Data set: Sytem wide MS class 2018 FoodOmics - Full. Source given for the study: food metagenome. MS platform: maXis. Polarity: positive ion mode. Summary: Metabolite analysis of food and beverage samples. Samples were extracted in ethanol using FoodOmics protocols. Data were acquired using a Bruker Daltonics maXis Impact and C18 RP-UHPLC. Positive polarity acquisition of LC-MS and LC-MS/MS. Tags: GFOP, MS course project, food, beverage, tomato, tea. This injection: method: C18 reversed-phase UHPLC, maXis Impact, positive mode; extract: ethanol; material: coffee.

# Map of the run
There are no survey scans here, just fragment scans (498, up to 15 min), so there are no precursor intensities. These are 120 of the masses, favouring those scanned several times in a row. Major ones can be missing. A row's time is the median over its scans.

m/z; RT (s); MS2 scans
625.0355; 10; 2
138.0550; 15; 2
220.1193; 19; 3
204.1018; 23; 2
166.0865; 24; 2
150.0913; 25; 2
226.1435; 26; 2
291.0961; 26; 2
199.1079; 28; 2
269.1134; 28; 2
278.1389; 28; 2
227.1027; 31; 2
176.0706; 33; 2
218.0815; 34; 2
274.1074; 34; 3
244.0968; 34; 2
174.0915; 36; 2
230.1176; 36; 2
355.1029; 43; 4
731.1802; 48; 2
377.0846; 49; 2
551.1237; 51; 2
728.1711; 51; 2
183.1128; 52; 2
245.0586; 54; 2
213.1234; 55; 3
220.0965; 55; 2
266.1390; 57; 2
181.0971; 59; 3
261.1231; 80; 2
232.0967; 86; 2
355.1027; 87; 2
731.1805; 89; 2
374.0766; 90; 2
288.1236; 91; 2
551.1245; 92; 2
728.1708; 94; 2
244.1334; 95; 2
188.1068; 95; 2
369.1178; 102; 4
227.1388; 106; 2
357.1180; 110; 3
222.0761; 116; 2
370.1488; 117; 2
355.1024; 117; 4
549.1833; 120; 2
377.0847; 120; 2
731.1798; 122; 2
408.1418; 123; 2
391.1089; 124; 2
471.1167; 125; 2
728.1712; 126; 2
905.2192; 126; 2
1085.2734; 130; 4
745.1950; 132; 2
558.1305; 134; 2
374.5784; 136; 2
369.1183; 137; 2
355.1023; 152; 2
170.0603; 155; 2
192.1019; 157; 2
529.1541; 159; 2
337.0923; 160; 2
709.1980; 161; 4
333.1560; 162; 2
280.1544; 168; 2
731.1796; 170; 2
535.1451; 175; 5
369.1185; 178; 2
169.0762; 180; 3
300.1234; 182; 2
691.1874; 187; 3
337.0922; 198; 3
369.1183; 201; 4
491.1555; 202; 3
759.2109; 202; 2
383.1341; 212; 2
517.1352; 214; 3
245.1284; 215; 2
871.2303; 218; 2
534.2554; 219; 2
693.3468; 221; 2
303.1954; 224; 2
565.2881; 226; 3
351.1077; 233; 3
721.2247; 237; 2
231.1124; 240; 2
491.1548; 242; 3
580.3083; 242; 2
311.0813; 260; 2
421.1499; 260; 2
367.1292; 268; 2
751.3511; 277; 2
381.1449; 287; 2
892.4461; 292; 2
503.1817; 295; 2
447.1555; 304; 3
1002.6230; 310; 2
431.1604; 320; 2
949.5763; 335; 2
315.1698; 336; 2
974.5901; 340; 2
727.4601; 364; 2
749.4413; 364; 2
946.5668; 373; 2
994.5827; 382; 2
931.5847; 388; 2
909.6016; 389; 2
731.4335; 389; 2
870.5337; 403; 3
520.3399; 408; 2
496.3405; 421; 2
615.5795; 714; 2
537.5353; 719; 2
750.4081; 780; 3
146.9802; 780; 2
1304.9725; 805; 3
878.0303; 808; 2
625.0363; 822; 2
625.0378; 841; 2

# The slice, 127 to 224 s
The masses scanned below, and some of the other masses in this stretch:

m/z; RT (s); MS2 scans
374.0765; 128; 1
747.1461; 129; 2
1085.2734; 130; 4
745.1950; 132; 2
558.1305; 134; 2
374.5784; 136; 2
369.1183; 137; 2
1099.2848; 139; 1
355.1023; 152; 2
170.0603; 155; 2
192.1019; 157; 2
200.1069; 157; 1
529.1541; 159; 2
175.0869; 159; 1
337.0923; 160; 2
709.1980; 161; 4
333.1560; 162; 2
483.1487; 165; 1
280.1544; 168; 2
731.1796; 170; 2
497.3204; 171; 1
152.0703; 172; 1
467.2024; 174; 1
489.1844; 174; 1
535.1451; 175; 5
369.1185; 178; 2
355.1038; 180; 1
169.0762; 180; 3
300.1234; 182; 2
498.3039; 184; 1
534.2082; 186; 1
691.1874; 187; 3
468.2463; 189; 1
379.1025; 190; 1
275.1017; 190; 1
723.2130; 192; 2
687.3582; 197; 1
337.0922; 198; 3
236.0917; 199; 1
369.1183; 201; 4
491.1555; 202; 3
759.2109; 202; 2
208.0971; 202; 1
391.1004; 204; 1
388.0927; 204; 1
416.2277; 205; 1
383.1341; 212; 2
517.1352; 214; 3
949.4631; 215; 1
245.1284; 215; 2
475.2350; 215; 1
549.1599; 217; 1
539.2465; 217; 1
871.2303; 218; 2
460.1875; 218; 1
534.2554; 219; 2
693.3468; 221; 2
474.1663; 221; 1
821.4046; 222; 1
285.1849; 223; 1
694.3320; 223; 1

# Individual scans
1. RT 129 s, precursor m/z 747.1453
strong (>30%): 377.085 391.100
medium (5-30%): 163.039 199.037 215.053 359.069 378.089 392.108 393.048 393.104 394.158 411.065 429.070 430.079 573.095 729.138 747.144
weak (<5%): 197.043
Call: Level 4: C26H26F3N8O15+.

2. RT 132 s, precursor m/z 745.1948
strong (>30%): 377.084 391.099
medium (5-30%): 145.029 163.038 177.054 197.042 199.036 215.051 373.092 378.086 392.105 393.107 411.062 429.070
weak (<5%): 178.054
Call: Fragments: 391.099 C17H20NaO9+, 377.084 C16H18NaO9+. Ion C33H38NaO18+, likely [M+Na]+ of C33H38O18; structure open. Estimated probability 0.90. Likely class: Organooxygen compounds.

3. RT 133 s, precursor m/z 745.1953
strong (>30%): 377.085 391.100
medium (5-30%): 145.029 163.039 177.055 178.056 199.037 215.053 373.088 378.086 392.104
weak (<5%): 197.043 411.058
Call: Peaks explained: 391.100 C17H20NaO9+, 377.085 C16H18NaO9+, 215.053 C7H12NaO6+, 177.055 C10H9O3+. Ion C33H38NaO18+, likely [M+Na]+ of C33H38O18; structure open. Estimated probability 0.89. Likely class: Organooxygen compounds.

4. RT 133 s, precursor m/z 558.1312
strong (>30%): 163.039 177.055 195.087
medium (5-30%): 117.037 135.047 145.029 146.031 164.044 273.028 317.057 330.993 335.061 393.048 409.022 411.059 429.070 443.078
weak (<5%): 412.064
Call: Formula candidates: C27H23F3N3O5S+, score 0.46.

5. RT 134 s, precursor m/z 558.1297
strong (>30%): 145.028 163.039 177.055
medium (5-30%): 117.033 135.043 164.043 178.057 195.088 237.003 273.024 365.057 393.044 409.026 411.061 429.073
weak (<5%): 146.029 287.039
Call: Formula candidates: C27H23F3N3O5S+, score 0.39.

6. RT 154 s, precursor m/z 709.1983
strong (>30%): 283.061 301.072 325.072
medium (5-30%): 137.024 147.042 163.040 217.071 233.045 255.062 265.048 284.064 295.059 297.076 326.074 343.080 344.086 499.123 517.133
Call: Fragment formulas: 517.133 C25H25O12+, 325.072 C18H13O6+, 301.072 C16H13O6+, 283.061 C16H11O5+, 233.045 C12H9O5+, 217.071 C9H13O6+. Ion C32H37O18+, likely [M+H]+ of C32H36O18; structure open. Estimated probability 0.83.

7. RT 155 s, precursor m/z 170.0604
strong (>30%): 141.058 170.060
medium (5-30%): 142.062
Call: Ion formula probably C11H8NO+. Estimated probability 0.76.

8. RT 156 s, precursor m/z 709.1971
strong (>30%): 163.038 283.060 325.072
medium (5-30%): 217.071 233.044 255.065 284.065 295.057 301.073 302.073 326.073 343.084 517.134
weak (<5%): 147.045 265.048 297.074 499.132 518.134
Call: Assigned ions: 517.134 C25H25O12+, 325.072 C18H13O6+, 283.060 C16H11O5+. Ion C32H37O18+, likely [M+H]+ of C32H36O18; structure open. Estimated probability 0.83.

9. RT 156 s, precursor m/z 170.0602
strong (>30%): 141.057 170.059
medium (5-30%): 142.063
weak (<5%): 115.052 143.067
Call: Ion formula C11H8NO+; adduct and structure open. Estimated probability 0.99.

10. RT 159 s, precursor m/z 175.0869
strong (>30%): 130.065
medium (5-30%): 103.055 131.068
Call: Fragments: 130.065 C9H8N+, 103.055 C8H7+. Ion C10H11N2O+, likely [M+H]+ of C10H10N2O; structure open. Estimated probability 0.98.
Candidates for C10H10N2O [M+H]+, with the chance of each: 0.34 indole-3-acetamide, NC(=O)Cc1c[nH]c2ccccc12 | 0.06 (NE)-N-[2-(1H-indol-3-yl)ethylidene]hydroxylamine, ON=CCc1c[nH]c2ccccc12 | 0.60 not listed

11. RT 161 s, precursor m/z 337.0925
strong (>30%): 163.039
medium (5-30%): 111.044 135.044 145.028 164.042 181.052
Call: Fragments: 145.028 C9H5O2+, 135.044 C8H7O2+, 111.044 C6H7O2+. Ion C16H17O8+, likely [M+H]+ of C16H16O8; structure open. Estimated probability 0.81. Likely class: Cinnamic acids and derivatives.
Candidates for C16H16O8 [M+H]+, with the chance of each: 0.14 Dactylifric acid, O=C(C=Cc1ccc(O)c(O)c1)OC1C=C(C(=O)O)CC(O)C1O | 0.09 3-Caffeoylquinic acid lactone, O=C(C=Cc1ccc(O)c(O)c1)OC1CC2(O)CC(OC2=O)C1O | 0.07 4-o-caffeoylshikimic acid, O=C(C=Cc1ccc(O)c(O)c1)OC1C(O)C=C(C(=O)O)CC1O | 0.05 O=C(C=Cc1ccc(O)c(O)c1)OC12CC(O)C(O)C(C1)OC2=O | 0.65 not listed

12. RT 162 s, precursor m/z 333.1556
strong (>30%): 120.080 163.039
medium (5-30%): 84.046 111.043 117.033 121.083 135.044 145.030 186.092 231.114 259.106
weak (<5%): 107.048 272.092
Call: Low-mass fragments fit 120.080 C8H10N+. Often a marker: 120.080 (phenylalanine immonium); isomers are possible. Formula candidates: C16H21N4O4+, score 0.49.

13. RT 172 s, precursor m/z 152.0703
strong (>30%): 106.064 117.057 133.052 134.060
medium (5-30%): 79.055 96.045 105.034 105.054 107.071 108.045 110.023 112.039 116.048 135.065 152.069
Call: Fragment formulas: 134.060 C8H8NO+, 106.064 C7H8N+, 96.045 C5H6NO+, 79.055 C6H7+. Ion C8H10NO2+, likely [M+H]+ of C8H9NO2; structure open. Estimated probability 0.96.
Candidates for C8H9NO2 [M+H]+, with the chance of each: 0.08 2-(3-hydroxyprop-1-enyl)pyridin-3-ol, OCC=Cc1ncccc1O | 0.04 1-(3-hydroxy-2-pyridinyl)propan-1-one, CCC(=O)c1ncccc1O | 0.04 6-(3-hydroxyprop-1-enyl)pyridin-3-ol, OCC=Cc1ccc(O)cn1 | 0.84 not listed

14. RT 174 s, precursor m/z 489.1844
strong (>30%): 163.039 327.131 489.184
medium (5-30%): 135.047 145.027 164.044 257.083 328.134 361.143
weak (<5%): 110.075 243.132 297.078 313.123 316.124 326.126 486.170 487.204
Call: Losses from the precursor: C6H10O5 to 327.131. Ion C22H30N2NaO9+, likely [M+Na]+ of C22H30N2O9; structure open. This ion alone may not settle the call. Estimated probability 0.75.

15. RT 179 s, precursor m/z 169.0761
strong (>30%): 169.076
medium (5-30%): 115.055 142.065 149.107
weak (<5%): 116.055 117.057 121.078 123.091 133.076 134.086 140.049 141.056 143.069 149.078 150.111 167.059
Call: Assigned product ions: 142.065 C10H8N+, 115.055 C9H7+. Ion C11H9N2+, likely [M+H]+ of C11H8N2; structure open. Estimated probability 0.99. Likely class: Indoles and derivatives.
Candidates for C11H8N2 [M+H]+, with the chance of each: 0.07 Norharman, c1ccc2c(c1)[nH]c1cnccc12 | 0.05 Carboline, c1ccc2c(c1)[nH]c1ncccc12 | 0.88 not listed

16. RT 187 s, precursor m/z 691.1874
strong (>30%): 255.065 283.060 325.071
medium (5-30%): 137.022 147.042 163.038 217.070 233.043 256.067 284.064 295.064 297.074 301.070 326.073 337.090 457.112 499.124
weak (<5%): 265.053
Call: Assigned product ions: 499.124 C25H23O11+, 457.112 C23H21O10+, 325.071 C18H13O6+, 301.070 C16H13O6+, 283.060 C16H11O5+, 255.065 C15H11O4+. Ion formula probably C32H35O17+. Estimated probability 0.80.

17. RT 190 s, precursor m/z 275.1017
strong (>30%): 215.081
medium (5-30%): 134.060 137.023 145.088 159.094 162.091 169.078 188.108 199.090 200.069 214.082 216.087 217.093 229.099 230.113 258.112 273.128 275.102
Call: Losses from the precursor: C2H4O2 to 215.081.

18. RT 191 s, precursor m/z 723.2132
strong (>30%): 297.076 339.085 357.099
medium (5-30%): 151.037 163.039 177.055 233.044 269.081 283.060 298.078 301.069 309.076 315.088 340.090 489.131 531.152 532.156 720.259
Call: Assigned product ions: 531.152 C26H27O12+, 297.076 C17H13O5+, 269.081 C16H13O4+. Ion formula probably C33H39O18+. Estimated probability 0.69.

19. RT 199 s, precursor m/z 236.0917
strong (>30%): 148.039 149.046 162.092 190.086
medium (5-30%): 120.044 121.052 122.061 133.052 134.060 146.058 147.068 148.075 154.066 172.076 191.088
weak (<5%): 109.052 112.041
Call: Fragments: 190.086 C11H12NO2+, 148.039 C8H6NO2+. Ion C12H14NO4+, likely [M+H]+ of C12H13NO4; structure open. Estimated probability 0.98.

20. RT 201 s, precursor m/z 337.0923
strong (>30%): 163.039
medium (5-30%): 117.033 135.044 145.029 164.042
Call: Fragment formulas: 145.029 C9H5O2+, 135.044 C8H7O2+, 117.033 C8H5O+. Ion C16H17O8+, likely [M+H]+ of C16H16O8; structure open. Estimated probability 0.81. Likely class: Cinnamic acids and derivatives.
Candidates for C16H16O8 [M+H]+, with the chance of each: 0.14 Dactylifric acid, O=C(C=Cc1ccc(O)c(O)c1)OC1C=C(C(=O)O)CC(O)C1O | 0.09 3-Caffeoylquinic acid lactone, O=C(C=Cc1ccc(O)c(O)c1)OC1CC2(O)CC(OC2=O)C1O | 0.07 4-o-caffeoylshikimic acid, O=C(C=Cc1ccc(O)c(O)c1)OC1C(O)C=C(C(=O)O)CC1O | 0.05 O=C(C=Cc1ccc(O)c(O)c1)OC12CC(O)C(O)C(C1)OC2=O | 0.65 not listed

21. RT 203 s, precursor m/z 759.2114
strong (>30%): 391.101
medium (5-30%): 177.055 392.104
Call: Assigned product ions: 391.101 C17H20NaO9+, 177.055 C10H9O3+. Ion formula C34H40NaO18+; adduct and structure open. Estimated probability 0.97.

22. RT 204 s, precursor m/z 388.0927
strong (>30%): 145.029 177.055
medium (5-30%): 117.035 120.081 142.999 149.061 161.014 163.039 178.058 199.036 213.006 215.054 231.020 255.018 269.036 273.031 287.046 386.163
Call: Formula candidates: C16H17F3N3O3S+, score 0.75. Top candidate: [M+H]+ of C16H16F3N3O3S. Assuming C16H17F3N3O3S+: fragments: 273.031 C11H8F3N2OS+, 269.036 C12H8F3N2S+, 149.061 C6H10FO3+, 117.035 C5H6FO2+.

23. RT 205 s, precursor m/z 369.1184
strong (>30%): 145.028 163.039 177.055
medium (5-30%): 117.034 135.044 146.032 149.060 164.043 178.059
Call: Assigned product ions: 177.055 C10H9O3+, 145.028 C9H5O2+. [M+H]+ of C17H20O9: 3-O-Feruloylquinic acid, COc1cc(C=CC(=O)OC2CC(O)(C(=O)O)CC(O)C2O)ccc1O, or an isomer much like it. Estimated probability 0.97. Likely class: Organooxygen compounds.
Candidates for C17H20O9 [M+H]+, with the chance of each: 0.35 3-O-Feruloylquinic acid, COc1cc(C=CC(=O)OC2CC(O)(C(=O)O)CC(O)C2O)ccc1O | 0.08 COc1ccc(C=CC(=O)OC2CC(O)(C(=O)O)CC(O)C2O)cc1O | 0.04 4-Feruloylquinic acid, COc1cc(C=CC(=O)OC2C(O)CC(O)(C(=O)O)CC2O)ccc1O | 0.53 not listed

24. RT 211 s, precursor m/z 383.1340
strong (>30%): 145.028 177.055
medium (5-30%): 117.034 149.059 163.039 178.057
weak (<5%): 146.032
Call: Fragment formulas: 177.055 C10H9O3+, 145.028 C9H5O2+. Tentatively Methyl 3-O-feruloylquinate, COC(=O)C1(O)CC(O)C(O)C(OC(=O)C=Cc2ccc(O)c(OC)c2)C1 or a related isomer (C18H22O9, [M+H]+). Estimated probability 0.52.
Candidates for C18H22O9 [M+H]+, with the chance of each: 0.20 Methyl 3-O-feruloylquinate, COC(=O)C1(O)CC(O)C(O)C(OC(=O)C=Cc2ccc(O)c(OC)c2)C1 | 0.11 COC(=O)C1(O)CC(O)C(OC(=O)C=Cc2ccc(O)c(OC)c2)C(O)C1 | 0.69 not listed

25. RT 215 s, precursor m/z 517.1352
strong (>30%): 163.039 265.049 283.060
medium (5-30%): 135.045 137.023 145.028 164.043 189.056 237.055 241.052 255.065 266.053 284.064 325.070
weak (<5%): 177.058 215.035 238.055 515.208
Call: Assigned product ions: 325.070 C18H13O6+, 283.060 C16H11O5+, 265.049 C16H9O4+, 255.065 C15H11O4+, 237.055 C15H9O3+, 137.023 C7H5O3+. Ion C25H25O12+, likely [M+H]+ of C25H24O12; structure open. Estimated probability 0.84.
Candidates for C25H24O12 [M+H]+, with the chance of each: 0.08 O=C(C=Cc1ccc2c(c1)OC(=O)CC(c1ccc(O)c(O)c1)O2)OC1CC(O)(C(=O)O)CC(O)C1O (in silico) | 0.07 Cynarin, O=C(C=Cc1ccc(O)c(O)c1)OC1CC(OC(=O)C=Cc2ccc(O)c(O)c2)(C(=O)O)CC(O)C1O | 0.06 3,4-di-O-caffeoylquinic acid, O=C(C=Cc1ccc(O)c(O)c1)OC1CC(O)(C(=O)O)CC(O)C1OC(=O)C=Cc1ccc(O)c(O)c1 | 0.05 Isochlorogenic acid A, O=C(C=Cc1ccc(O)c(O)c1)OC1CC(O)(C(=O)O)CC(OC(=O)C=Cc2ccc(O)c(O)c2)C1O | 0.74 not listed

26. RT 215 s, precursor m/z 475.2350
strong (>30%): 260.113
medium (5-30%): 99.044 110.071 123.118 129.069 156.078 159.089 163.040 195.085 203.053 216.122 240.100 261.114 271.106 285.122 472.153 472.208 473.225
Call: Low-mass fragments fit 110.071 C5H8N3+, 99.044 C5H7O2+. Often a marker: 110.071 (histidine immonium); isomers are possible.

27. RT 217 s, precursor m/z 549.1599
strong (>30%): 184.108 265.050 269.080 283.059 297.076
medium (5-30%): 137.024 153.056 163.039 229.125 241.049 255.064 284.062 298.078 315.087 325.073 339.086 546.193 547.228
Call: Assigned ions: 297.076 C17H13O5+, 265.050 C16H9O4+. Ion formula probably C26H29O13+. Estimated probability 0.65.

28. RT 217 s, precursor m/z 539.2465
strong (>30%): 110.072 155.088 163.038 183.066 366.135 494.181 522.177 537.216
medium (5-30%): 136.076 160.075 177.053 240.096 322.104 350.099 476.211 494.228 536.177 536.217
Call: Low-mass fragments fit 136.076 C8H10NO+. Often a marker: 136.076 (tyrosine immonium); isomers are possible.

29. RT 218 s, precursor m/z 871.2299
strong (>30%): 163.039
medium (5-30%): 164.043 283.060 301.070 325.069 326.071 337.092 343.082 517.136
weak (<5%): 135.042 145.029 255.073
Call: Fragment formulas: 517.136 C25H25O12+, 343.082 C18H15O7+, 337.092 C16H17O8+, 283.060 C16H11O5+. Ion formula probably C41H43O21+. Estimated probability 0.62.

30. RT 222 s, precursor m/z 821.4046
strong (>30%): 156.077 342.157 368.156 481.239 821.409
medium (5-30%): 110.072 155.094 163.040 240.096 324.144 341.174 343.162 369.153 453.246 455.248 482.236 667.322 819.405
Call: Assigned ions: 481.239 C17H29N12O5+, 368.156 C15H22N5O6+, 342.157 C17H20N5O3+. Ion formula probably C38H53N12O9+. Estimated probability 0.58.

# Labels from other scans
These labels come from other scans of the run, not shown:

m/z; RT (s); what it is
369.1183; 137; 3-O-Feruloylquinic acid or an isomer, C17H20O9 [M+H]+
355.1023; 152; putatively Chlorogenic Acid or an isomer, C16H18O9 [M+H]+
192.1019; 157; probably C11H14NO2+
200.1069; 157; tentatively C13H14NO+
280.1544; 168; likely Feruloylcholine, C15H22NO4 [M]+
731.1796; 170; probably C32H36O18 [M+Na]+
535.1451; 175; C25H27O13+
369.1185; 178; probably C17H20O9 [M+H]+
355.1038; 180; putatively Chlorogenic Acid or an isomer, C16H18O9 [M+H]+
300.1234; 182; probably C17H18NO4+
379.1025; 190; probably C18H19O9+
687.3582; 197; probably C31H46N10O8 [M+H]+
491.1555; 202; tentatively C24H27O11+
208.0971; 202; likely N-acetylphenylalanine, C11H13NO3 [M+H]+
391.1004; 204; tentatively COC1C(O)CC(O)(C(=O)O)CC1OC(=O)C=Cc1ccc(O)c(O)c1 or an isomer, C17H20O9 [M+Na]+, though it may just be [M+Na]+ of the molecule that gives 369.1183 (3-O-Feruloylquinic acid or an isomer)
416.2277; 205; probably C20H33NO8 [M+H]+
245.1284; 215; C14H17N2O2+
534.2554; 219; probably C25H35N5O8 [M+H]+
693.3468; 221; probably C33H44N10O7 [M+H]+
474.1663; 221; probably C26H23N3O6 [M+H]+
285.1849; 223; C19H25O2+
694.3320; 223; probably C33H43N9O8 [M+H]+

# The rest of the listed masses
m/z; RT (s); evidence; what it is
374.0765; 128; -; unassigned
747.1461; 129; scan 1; C26H26F3N8O15+
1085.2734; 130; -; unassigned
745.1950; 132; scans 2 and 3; probably C33H38O18 [M+Na]+
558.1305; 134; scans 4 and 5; unassigned
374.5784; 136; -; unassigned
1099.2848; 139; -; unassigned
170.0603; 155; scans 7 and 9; tentatively C11H8NO+
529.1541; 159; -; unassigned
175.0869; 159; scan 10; probably C10H10N2O [M+H]+
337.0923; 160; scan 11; probably C16H16O8 [M+H]+
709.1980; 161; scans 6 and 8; probably C32H36O18 [M+H]+
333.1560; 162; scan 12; unassigned
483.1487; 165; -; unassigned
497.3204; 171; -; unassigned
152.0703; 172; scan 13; probably C8H9NO2 [M+H]+
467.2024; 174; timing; probably [M+H]+ of the molecule that gives 489.1844 (C22H30N2O9)
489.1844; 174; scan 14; probably C22H30N2O9 [M+Na]+
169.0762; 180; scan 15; probably C11H8N2 [M+H]+
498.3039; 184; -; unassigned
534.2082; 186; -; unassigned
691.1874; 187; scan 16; tentatively C32H35O17+
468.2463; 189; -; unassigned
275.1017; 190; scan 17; unassigned
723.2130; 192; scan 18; tentatively C33H39O18+
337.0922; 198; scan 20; probably C16H16O8 [M+H]+
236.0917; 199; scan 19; probably C12H13NO4 [M+H]+
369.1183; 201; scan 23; 3-O-Feruloylquinic acid or an isomer, C17H20O9 [M+H]+
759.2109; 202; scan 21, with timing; probably [2M+Na]+ of the molecule that gives 369.1183 (3-O-Feruloylquinic acid or an isomer)
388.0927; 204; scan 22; unassigned
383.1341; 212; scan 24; tentatively Methyl 3-O-feruloylquinate or an isomer, C18H22O9 [M+H]+
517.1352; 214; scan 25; probably C25H24O12 [M+H]+
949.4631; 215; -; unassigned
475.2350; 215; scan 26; unassigned
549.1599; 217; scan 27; tentatively C26H29O13+
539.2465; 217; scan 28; unassigned
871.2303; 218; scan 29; tentatively C41H43O21+
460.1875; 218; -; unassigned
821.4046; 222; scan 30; tentatively C38H53N12O9+

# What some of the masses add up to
- At 174 s, 2 masses probably come from one molecule, C22H30N2O9: 489.1844 [M+Na]+ and 467.2024 [M+H]+.
- At 201 s, 2 masses probably come from one molecule, 3-O-Feruloylquinic acid or an isomer (C17H20O9): 369.1183 [M+H]+ and 759.2109 [2M+Na]+.